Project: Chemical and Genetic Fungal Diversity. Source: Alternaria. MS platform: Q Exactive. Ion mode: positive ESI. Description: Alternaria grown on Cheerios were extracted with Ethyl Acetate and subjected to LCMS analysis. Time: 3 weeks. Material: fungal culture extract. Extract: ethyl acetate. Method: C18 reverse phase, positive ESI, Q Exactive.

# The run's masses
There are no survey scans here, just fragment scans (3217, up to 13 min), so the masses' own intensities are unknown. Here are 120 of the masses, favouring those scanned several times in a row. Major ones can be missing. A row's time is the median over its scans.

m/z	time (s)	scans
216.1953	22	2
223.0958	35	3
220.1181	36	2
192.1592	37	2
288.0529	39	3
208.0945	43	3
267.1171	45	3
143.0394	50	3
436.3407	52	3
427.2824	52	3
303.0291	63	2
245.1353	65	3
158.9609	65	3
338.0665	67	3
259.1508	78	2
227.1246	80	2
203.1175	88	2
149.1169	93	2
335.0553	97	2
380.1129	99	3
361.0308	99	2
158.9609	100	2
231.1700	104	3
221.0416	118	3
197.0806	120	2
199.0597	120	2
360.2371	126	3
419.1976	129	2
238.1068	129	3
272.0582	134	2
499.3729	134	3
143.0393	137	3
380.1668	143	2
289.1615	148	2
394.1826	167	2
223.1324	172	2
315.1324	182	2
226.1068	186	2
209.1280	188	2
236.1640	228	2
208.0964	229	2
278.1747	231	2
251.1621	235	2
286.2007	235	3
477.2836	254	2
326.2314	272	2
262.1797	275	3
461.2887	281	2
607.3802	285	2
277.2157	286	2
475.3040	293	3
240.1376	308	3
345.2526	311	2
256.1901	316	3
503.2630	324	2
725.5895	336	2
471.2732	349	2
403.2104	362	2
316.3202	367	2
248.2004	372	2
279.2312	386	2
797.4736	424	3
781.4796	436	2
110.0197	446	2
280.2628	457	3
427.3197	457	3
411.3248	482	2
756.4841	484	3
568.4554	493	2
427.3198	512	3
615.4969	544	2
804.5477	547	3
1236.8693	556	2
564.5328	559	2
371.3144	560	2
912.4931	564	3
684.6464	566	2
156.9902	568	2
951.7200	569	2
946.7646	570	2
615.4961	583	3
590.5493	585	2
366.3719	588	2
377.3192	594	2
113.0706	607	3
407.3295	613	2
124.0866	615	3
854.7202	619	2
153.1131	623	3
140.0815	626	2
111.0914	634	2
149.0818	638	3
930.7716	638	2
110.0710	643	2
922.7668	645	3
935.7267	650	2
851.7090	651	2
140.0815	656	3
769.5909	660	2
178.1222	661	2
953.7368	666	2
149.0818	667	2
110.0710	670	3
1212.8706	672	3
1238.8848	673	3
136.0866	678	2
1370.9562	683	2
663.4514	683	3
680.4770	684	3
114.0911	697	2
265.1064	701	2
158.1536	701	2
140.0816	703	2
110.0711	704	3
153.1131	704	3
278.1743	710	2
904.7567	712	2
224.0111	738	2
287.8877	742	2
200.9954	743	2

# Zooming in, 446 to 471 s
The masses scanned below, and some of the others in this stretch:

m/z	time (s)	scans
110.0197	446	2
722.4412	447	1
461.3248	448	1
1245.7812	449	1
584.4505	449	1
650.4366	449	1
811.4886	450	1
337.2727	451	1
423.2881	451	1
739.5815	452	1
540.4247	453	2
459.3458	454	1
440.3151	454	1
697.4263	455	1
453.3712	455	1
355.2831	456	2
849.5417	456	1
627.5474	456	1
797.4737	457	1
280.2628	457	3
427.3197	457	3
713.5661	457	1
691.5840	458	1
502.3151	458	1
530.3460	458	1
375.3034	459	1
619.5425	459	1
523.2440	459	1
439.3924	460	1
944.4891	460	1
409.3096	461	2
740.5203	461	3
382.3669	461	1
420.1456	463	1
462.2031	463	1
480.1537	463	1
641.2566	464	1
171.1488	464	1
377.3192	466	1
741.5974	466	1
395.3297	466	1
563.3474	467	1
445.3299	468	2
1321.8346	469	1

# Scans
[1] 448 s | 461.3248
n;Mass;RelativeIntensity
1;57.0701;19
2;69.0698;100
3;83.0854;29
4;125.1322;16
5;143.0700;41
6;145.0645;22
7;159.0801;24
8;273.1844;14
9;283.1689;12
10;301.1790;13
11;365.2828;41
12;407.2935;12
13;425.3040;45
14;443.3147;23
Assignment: Ion formula C28H45O5+; adduct and structure open.
Fragment ions: 443.3147 = C28H43O4+ (H2O lost); 425.3040 = C28H41O3+ (2 H2O lost); 407.2935 = C28H39O2+ (3 H2O lost); 365.2828 = C26H37O+; 301.1790 = C19H25O3+; 273.1844 = C18H25O2+; 159.0801 = C11H11O+; 145.0645 = C10H9O+; 143.0700 = C7H11O3+; 125.1322 = C9H17+; 83.0854 = C6H11+; 69.0698 = C5H9+; 57.0701 = C4H9+

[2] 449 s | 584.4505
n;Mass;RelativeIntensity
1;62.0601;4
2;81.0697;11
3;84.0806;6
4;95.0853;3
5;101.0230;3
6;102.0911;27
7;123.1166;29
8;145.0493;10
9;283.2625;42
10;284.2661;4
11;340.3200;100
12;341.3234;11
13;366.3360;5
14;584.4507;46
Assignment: Ion C33H62NO7+, likely [M+H]+ of C33H61NO7; structure open.
Fragment ions: 584.4507 = C33H62NO7+ precursor; 366.3360 = C23H44NO2+; 340.3200 = C21H42NO2+; 283.2625 = C18H35O2+; 145.0493 = C6H9O4+; 123.1166 = C9H15+; 102.0911 = C5H12NO+; 84.0806 = C5H10N+; 81.0697 = C6H9+
Possible structures for C33H61NO7 [M+H]+ (probability): CCCCCCCCCCCCCCCC(=O)OCCN1C(C)(C)CC(OC(=O)CCC(=O)OCCO)CC1(C)C (in silico), p=0.19; not listed, p=0.81

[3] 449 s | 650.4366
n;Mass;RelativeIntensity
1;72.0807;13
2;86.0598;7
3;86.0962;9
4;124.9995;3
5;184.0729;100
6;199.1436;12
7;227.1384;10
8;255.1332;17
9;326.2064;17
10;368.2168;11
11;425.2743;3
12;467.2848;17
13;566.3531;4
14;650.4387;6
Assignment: Ion formula C33H65NO9P+; adduct and structure open.
Fragment ions: 650.4387 = C33H65NO9P+ precursor; 184.0729 = C5H15NO4P+; 86.0962 = C5H12N+; 86.0598 = C4H8NO+; 72.0807 = C4H10N+

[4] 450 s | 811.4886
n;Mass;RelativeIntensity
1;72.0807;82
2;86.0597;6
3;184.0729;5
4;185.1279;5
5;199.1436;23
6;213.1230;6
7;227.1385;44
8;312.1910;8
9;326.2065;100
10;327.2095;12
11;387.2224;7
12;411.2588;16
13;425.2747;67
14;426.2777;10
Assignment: Small ions: 86.0597 C4H8NO+, 72.0807 C4H10N+. No confident formula. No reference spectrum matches.

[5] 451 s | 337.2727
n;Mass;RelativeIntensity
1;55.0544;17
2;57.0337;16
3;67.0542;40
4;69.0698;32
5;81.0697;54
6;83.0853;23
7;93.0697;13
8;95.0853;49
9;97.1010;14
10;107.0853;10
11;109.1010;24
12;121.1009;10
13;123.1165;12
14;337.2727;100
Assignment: Ion formula C21H37O3+; adduct and structure open.
Fragment ions: 337.2727 = C21H37O3+ precursor; 123.1165 = C9H15+; 109.1010 = C8H13+; 107.0853 = C8H11+; 97.1010 = C7H13+; 95.0853 = C7H11+; 93.0697 = C7H9+; 83.0853 = C6H11+; 81.0697 = C6H9+; 69.0698 = C5H9+; 67.0542 = C5H7+; 57.0337 = C3H5O+; 55.0544 = C4H7+

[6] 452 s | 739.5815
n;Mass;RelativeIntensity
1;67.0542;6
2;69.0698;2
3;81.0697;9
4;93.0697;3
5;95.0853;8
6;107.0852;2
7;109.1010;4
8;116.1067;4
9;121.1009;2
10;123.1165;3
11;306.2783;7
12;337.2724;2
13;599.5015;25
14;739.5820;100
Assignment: Tentative composition C42H79N2O8+. This ion alone may not settle the call.
Fragment ions: 739.5820 = C42H79N2O8+ precursor; 599.5015 = C39H67O4+; 337.2724 = C21H37O3+; 306.2783 = C20H36NO+; 123.1165 = C9H15+; 116.1067 = C6H14NO+; 109.1010 = C8H13+; 107.0852 = C8H11+; 95.0853 = C7H11+; 93.0697 = C7H9+; 81.0697 = C6H9+; 69.0698 = C5H9+; 67.0542 = C5H7+

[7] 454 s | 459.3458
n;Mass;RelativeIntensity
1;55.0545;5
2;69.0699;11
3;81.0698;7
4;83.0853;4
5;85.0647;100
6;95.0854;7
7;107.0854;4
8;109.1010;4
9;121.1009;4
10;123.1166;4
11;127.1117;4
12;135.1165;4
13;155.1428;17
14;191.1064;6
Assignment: Ion formula C29H47O4+; adduct and structure open.
Fragment ions: 191.1064 = C12H15O2+; 155.1428 = C10H19O+; 107.0854 = C8H11+; 95.0854 = C7H11+; 85.0647 = C5H9O+; 81.0698 = C6H9+; 69.0699 = C5H9+; 55.0545 = C4H7+

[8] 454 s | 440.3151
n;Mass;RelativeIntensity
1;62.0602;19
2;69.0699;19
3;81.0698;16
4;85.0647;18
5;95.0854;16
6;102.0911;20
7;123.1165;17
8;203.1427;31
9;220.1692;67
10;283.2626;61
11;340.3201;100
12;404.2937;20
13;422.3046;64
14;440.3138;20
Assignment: Ion formula C28H42NO3+; adduct and structure open.
Fragment ions: 440.3138 = C28H42NO3+ precursor; 422.3046 = C28H40NO2+ (H2O lost); 404.2937 = C28H38NO+ (2 H2O lost); 283.2626 = C18H35O2+; 220.1692 = C14H22NO+; 203.1427 = C14H19O+; 123.1165 = C9H15+; 102.0911 = C5H12NO+; 95.0854 = C7H11+; 85.0647 = C5H9O+; 81.0698 = C6H9+; 69.0699 = C5H9+; 62.0602 = C2H8NO+

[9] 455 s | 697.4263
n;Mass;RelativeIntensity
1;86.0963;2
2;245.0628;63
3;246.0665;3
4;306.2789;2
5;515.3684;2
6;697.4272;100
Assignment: Tentative composition C39H62NaO9+.
Fragment ions: 697.4272 = C39H62NaO9+ precursor; 245.0628 = C8H14NaO7+

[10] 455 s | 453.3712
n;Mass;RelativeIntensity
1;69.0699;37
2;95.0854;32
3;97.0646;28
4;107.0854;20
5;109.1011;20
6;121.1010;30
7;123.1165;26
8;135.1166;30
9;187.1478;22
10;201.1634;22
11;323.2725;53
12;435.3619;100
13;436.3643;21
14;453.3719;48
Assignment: Ion formula C31H49O2+; adduct and structure open.
Fragment ions: 453.3719 = C31H49O2+ precursor; 435.3619 = C31H47O+ (H2O lost); 323.2725 = C24H35+; 201.1634 = C15H21+; 187.1478 = C14H19+; 135.1166 = C10H15+; 123.1165 = C9H15+; 109.1011 = C8H13+; 107.0854 = C8H11+; 97.0646 = C6H9O+; 95.0854 = C7H11+; 69.0699 = C5H9+

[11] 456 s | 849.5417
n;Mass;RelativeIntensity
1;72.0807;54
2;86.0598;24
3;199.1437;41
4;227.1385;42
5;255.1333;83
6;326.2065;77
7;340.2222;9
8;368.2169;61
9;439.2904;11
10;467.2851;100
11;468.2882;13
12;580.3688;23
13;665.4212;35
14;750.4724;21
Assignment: Small ions: 86.0598 C4H8NO+, 72.0807 C4H10N+. No confident formula. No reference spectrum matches.

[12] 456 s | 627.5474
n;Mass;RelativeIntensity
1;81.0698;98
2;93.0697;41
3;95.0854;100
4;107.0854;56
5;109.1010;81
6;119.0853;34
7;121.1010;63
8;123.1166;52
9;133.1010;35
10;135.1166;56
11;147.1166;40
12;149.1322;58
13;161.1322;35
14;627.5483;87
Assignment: Ranked ion formulas (unconfirmed): C45H71O+, score 0.78; C38H76O4P+, score 0.09. Assuming C45H71O+: fragment formulas: 161.1322 C12H17+, 149.1322 C11H17+, 147.1166 C11H15+, 135.1166 C10H15+, 133.1010 C10H13+, 123.1166 C9H15+, 119.0853 C9H11+, 109.1010 C8H13+, 107.0854 C8H11+, 95.0854 C7H11+, 93.0697 C7H9+, 81.0698 C6H9+. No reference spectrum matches.

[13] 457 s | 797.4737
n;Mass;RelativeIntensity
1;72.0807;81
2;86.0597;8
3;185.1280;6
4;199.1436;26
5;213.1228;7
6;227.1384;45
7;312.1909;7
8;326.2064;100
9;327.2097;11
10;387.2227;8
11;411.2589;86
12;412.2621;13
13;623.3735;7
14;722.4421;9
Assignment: Small ions: 86.0597 C4H8NO+, 72.0807 C4H10N+. No confident formula. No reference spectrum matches.

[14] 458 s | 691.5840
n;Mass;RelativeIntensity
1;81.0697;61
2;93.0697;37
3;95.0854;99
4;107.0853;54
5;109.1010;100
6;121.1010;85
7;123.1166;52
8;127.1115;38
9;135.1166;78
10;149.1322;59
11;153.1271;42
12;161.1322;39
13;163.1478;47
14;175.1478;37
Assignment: Small ions: 163.1478 C12H19+, 161.1322 C12H17+, 153.1271 C10H17O+, 149.1322 C11H17+, 135.1166 C10H15+, 127.1115 C8H15O+, 123.1166 C9H15+, 109.1010 C8H13+, 107.0853 C8H11+, 95.0854 C7H11+, 93.0697 C7H9+, 81.0697 C6H9+. No confident formula. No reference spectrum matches.

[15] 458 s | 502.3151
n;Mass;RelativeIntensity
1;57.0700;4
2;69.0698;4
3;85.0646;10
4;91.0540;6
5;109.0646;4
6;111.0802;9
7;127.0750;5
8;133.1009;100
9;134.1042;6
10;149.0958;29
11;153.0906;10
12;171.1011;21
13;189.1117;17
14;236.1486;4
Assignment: [M+NH4]+ of C29H40O6; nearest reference CCCc1ccc(C2OC(C(O)CO)C3OC(c4ccc(CCC)cc4)OC(CCC)C3O2)cc1, or a close isomer.
Fragment ions: 189.1117 = C9H17O4+; 171.1011 = C9H15O3+; 153.0906 = C9H13O2+; 149.0958 = C10H13O+; 133.1009 = C10H13+; 109.0646 = C7H9O+; 91.0540 = C7H7+; 85.0646 = C5H9O+

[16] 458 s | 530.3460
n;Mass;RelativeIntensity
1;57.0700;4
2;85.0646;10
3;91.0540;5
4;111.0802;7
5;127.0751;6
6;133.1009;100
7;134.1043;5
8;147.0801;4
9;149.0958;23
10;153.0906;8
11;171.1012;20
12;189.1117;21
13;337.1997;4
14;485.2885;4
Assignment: Ion formula C31H48NO6+; adduct and structure open.
Fragment ions: 485.2885 = C29H41O6+ (C2H7N lost); 189.1117 = C9H17O4+; 171.1012 = C9H15O3+; 153.0906 = C9H13O2+; 149.0958 = C10H13O+; 133.1009 = C10H13+; 127.0751 = C7H11O2+; 111.0802 = C7H11O+; 91.0540 = C7H7+; 85.0646 = C5H9O+; 57.0700 = C4H9+

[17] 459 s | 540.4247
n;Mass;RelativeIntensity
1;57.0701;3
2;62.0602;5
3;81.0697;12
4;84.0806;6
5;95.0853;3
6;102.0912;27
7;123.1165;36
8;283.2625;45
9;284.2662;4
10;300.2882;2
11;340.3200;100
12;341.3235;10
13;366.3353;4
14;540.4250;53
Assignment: Ion formula C31H58NO6+; adduct and structure open.
Fragment ions: 540.4250 = C31H58NO6+ precursor; 366.3353 = C23H44NO2+; 340.3200 = C21H42NO2+; 283.2625 = C18H35O2+; 123.1165 = C9H15+; 102.0912 = C5H12NO+; 84.0806 = C5H10N+; 81.0697 = C6H9+; 62.0602 = C2H8NO+

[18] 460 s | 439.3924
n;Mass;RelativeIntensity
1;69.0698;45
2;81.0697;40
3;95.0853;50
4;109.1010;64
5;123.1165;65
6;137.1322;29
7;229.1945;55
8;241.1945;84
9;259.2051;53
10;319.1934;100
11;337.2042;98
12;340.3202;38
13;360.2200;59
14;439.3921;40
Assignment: Ion formula C31H51O+; adduct and structure open.
Fragment ions: 439.3921 = C31H51O+ precursor; 259.2051 = C18H27O+; 241.1945 = C18H25+; 229.1945 = C17H25+; 137.1322 = C10H17+; 123.1165 = C9H15+; 109.1010 = C8H13+; 95.0853 = C7H11+; 81.0697 = C6H9+; 69.0698 = C5H9+

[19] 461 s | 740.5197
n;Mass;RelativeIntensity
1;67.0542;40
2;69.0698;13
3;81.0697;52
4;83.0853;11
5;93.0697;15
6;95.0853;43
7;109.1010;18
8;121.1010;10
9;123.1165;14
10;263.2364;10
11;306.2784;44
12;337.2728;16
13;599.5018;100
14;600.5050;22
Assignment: Fragments are those of a phosphatidylethanolamine. Mass fits PE 36:4, C41H74NO8P, as [M+H]+. Only the total of carbons and double bonds is known.
Fragment ions: 599.5018 = C39H67O4+; 337.2728 = C21H37O3+; 306.2784 = C20H36NO+; 263.2364 = C18H31O+; 123.1165 = C9H15+; 109.1010 = C8H13+; 95.0853 = C7H11+; 93.0697 = C7H9+; 83.0853 = C6H11+; 81.0697 = C6H9+; 69.0698 = C5H9+; 67.0542 = C5H7+

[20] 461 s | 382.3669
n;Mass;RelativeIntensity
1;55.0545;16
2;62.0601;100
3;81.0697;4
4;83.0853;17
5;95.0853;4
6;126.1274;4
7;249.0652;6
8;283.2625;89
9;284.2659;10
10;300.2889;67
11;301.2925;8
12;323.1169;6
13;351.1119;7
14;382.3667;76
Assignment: Level 3: NAE 22:1 | C24H47NO2 | [M+H]+.
Fragment ions: 382.3667 = C24H48NO2+ precursor; 300.2889 = C18H38NO2+ (C6H10 lost); 283.2625 = C18H35O2+ (C6H13N lost); 126.1274 = C8H16N+; 83.0853 = C6H11+; 62.0601 = C2H8NO+; 55.0545 = C4H7+

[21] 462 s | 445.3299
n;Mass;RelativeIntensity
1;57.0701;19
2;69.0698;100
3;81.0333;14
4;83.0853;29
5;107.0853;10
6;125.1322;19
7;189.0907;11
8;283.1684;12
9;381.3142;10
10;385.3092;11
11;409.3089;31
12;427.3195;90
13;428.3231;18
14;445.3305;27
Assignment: Ion formula C28H45O4+; adduct and structure open.
Fragment ions: 445.3305 = C28H45O4+ precursor; 427.3195 = C28H43O3+ (H2O lost); 409.3089 = C28H41O2+ (2 H2O lost); 385.3092 = C26H41O2+ (C2H4O2 lost); 381.3142 = C27H41O+ (CH2O2 + H2O lost); 189.0907 = C12H13O2+; 125.1322 = C9H17+; 107.0853 = C8H11+; 83.0853 = C6H11+; 81.0333 = C5H5O+; 69.0698 = C5H9+; 57.0701 = C4H9+

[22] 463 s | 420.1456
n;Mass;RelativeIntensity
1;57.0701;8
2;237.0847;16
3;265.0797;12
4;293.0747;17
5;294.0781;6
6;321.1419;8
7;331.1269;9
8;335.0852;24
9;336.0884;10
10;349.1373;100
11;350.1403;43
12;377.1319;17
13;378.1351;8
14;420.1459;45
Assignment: Small ions: 57.0701 C4H9+. No confident formula. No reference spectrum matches.

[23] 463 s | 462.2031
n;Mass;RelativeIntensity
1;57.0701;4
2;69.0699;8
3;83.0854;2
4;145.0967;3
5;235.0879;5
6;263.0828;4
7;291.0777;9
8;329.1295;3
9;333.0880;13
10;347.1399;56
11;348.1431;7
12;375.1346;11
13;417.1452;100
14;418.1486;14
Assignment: Losses from the precursor: C2H7N to 417.1452. Small ions: 69.0699 C5H9+. Ranked ion formulas (unconfirmed): C24H33NO6P+, score 0.29. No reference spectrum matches.

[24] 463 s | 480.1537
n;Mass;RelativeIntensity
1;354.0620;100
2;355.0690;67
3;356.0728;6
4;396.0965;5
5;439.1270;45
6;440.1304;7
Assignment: Tentative composition C25H28ClNNaO5+. This ion alone may not settle the call.
Fragment ions: 439.1270 = C23H25ClNaO5+ (C2H3N lost); 396.0965 = C20H20ClNNaO4+ (C5H8O lost); 355.0690 = C18H17ClNaO4+; 354.0620 = C18H16ClNaO4+•

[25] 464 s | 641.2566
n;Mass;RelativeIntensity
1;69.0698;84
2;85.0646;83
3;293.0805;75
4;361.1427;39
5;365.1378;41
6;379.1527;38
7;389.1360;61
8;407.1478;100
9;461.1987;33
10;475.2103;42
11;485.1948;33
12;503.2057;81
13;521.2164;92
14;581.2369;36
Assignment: Ion C34H41O12+, likely [M+H]+ of C34H40O12; structure open.
Fragment ions: 581.2369 = C32H37O10+ (C2H4O2 lost); 521.2164 = C30H33O8+; 503.2057 = C30H31O7+; 475.2103 = C29H31O6+; 407.1478 = C24H23O6+; 389.1360 = C24H21O5+; 379.1527 = C23H23O5+; 365.1378 = C22H21O5+; 361.1427 = C23H21O4+; 293.0805 = C18H13O4+; 85.0646 = C5H9O+; 69.0698 = C5H9+
Possible structures for C34H40O12 [M+H]+ (probability): Cochliodone J, CC(=O)OC1(C)C(=O)C2=C(CC3(CCCC(C)O3)OC2)C(=C2C(=O)C(C)(OC(C)=O)C(=O)C3=C2CC2(CCCC(C)O2)OC3)C1=O, p=0.35; CC(=O)OC1(C)C(=O)C2=COC(CCCC(C)O)=CC2=C(C2=C3CC4(CCCC(C)O4)OC=C3C(O)C(C)(OC(C)=O)C2=O)C1=O (in silico), p=0.03; not listed, p=0.62

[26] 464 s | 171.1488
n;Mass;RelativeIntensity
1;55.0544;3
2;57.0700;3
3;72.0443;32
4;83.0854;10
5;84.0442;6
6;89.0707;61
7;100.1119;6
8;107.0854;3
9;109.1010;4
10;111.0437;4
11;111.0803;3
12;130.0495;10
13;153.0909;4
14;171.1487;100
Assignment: Ion C9H19N2O+, likely [M+H]+ of C9H18N2O; structure open.
Fragment ions: 171.1487 = C9H19N2O+ precursor; 111.0803 = C7H11O+ (C2H8N2 lost); 109.1010 = C8H13+ (CH6N2O lost); 107.0854 = C8H11+; 100.1119 = C6H14N+ (C3H5NO lost); 89.0707 = C3H9N2O+ (C6H10 lost); 84.0442 = C4H6NO+ (C5H13N lost); 83.0854 = C6H11+ (C3H8N2O lost); 72.0443 = C3H6NO+ (C6H13N lost); 57.0700 = C4H9+; 55.0544 = C4H7+
Possible structures for C9H18N2O [M+H]+ (probability): 3-Cyclohexyl-1,1-dimethylurea, CN(C)C(=O)NC1CCCCC1, p=0.14; not listed, p=0.86

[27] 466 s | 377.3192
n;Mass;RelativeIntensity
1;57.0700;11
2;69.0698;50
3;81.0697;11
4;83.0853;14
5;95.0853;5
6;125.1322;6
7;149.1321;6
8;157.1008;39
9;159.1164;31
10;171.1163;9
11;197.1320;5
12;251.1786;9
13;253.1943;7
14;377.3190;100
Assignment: Ion formula C28H41+; adduct and structure open.
Fragment ions: 377.3190 = C28H41+ precursor; 253.1943 = C19H25+; 251.1786 = C19H23+; 197.1320 = C15H17+; 171.1163 = C13H15+; 159.1164 = C12H15+; 157.1008 = C12H13+; 149.1321 = C11H17+; 125.1322 = C9H17+; 95.0853 = C7H11+; 83.0853 = C6H11+; 81.0697 = C6H9+; 69.0698 = C5H9+; 57.0700 = C4H9+
Possible structures for C28H44O2 [M+H-2H2O]+ (probability): CC1=C(C=CC2=CCCC3(C)C2CCC3C(C)C=CC(C)C(C)C)CC(O)CC1O, p=0.06; CC(C)C(C)C=CC(C)C1CCC2C3=C(CCC21C)C1(C)CCC(O)CC1(O)C=C3 (in silico), p=0.05; not listed, p=0.89

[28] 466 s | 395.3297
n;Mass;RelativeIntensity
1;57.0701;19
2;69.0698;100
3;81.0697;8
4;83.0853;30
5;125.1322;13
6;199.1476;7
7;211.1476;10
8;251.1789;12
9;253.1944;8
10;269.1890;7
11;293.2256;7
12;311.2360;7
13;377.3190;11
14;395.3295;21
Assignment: Ion formula C28H43O+; adduct and structure open.
Fragment ions: 395.3295 = C28H43O+ precursor; 377.3190 = C28H41+ (H2O lost); 311.2360 = C22H31O+ (C6H12 lost); 293.2256 = C22H29+; 269.1890 = C19H25O+; 253.1944 = C19H25+; 251.1789 = C19H23+; 211.1476 = C16H19+; 199.1476 = C15H19+; 125.1322 = C9H17+; 83.0853 = C6H11+; 81.0697 = C6H9+; 69.0698 = C5H9+; 57.0701 = C4H9+

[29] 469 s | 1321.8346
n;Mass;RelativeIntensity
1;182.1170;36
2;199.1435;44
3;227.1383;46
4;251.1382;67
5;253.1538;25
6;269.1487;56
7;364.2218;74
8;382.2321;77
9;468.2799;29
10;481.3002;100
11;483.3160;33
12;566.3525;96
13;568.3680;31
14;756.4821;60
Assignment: No confident formula. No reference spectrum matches.

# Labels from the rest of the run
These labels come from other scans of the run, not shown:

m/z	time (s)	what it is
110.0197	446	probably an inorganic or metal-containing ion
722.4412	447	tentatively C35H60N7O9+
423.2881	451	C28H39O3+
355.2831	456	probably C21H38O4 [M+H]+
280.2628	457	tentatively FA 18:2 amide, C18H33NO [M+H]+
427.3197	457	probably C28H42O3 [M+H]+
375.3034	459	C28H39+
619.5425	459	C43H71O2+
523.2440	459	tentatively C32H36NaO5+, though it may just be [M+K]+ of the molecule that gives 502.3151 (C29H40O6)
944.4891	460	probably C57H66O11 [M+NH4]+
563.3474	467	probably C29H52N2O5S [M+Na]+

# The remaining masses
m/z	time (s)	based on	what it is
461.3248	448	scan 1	C28H45O5+
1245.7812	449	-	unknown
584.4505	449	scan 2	probably C33H61NO7 [M+H]+
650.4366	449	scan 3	C33H65NO9P+
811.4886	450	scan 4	unknown
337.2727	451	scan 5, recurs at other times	C21H37O3+ (perhaps background, or a peak's tail)
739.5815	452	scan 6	tentatively C42H79N2O8+
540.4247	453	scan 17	C31H58NO6+
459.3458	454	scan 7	C29H47O4+
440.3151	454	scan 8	C28H42NO3+
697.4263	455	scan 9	tentatively C39H62NaO9+
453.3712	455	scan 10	C31H49O2+
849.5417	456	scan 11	unknown
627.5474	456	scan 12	unknown
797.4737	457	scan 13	unknown
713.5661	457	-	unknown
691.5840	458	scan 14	unknown
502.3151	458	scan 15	tentatively CCCc1ccc(C2OC(C(O)CO)C3OC(c4ccc(CCC)cc4)OC(CCC)C3O2)cc1 or an isomer, C29H40O6 [M+NH4]+
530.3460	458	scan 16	C31H48NO6+
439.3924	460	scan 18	C31H51O+
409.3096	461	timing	probably [M+H-H2O]+ of the molecule that gives 427.3197 (C28H42O3)
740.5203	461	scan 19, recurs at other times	PE 36:4, C41H74NO8P [M+H]+ (perhaps background, or a peak's tail)
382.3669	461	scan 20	NAE 22:1, C24H47NO2 [M+H]+
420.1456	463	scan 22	unknown
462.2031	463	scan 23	unknown
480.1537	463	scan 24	tentatively C25H28ClNNaO5+
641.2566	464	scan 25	probably C34H40O12 [M+H]+
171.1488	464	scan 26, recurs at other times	probably C9H18N2O [M+H]+ (perhaps background, or a peak's tail)
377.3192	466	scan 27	C28H41+
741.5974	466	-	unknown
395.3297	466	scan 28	C28H43O+
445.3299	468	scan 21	C28H45O4+
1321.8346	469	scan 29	unknown

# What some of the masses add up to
- At 457 s, 2 masses probably come from one molecule, C28H42O3: 427.3197 [M+H]+ and 409.3096 [M+H-H2O]+.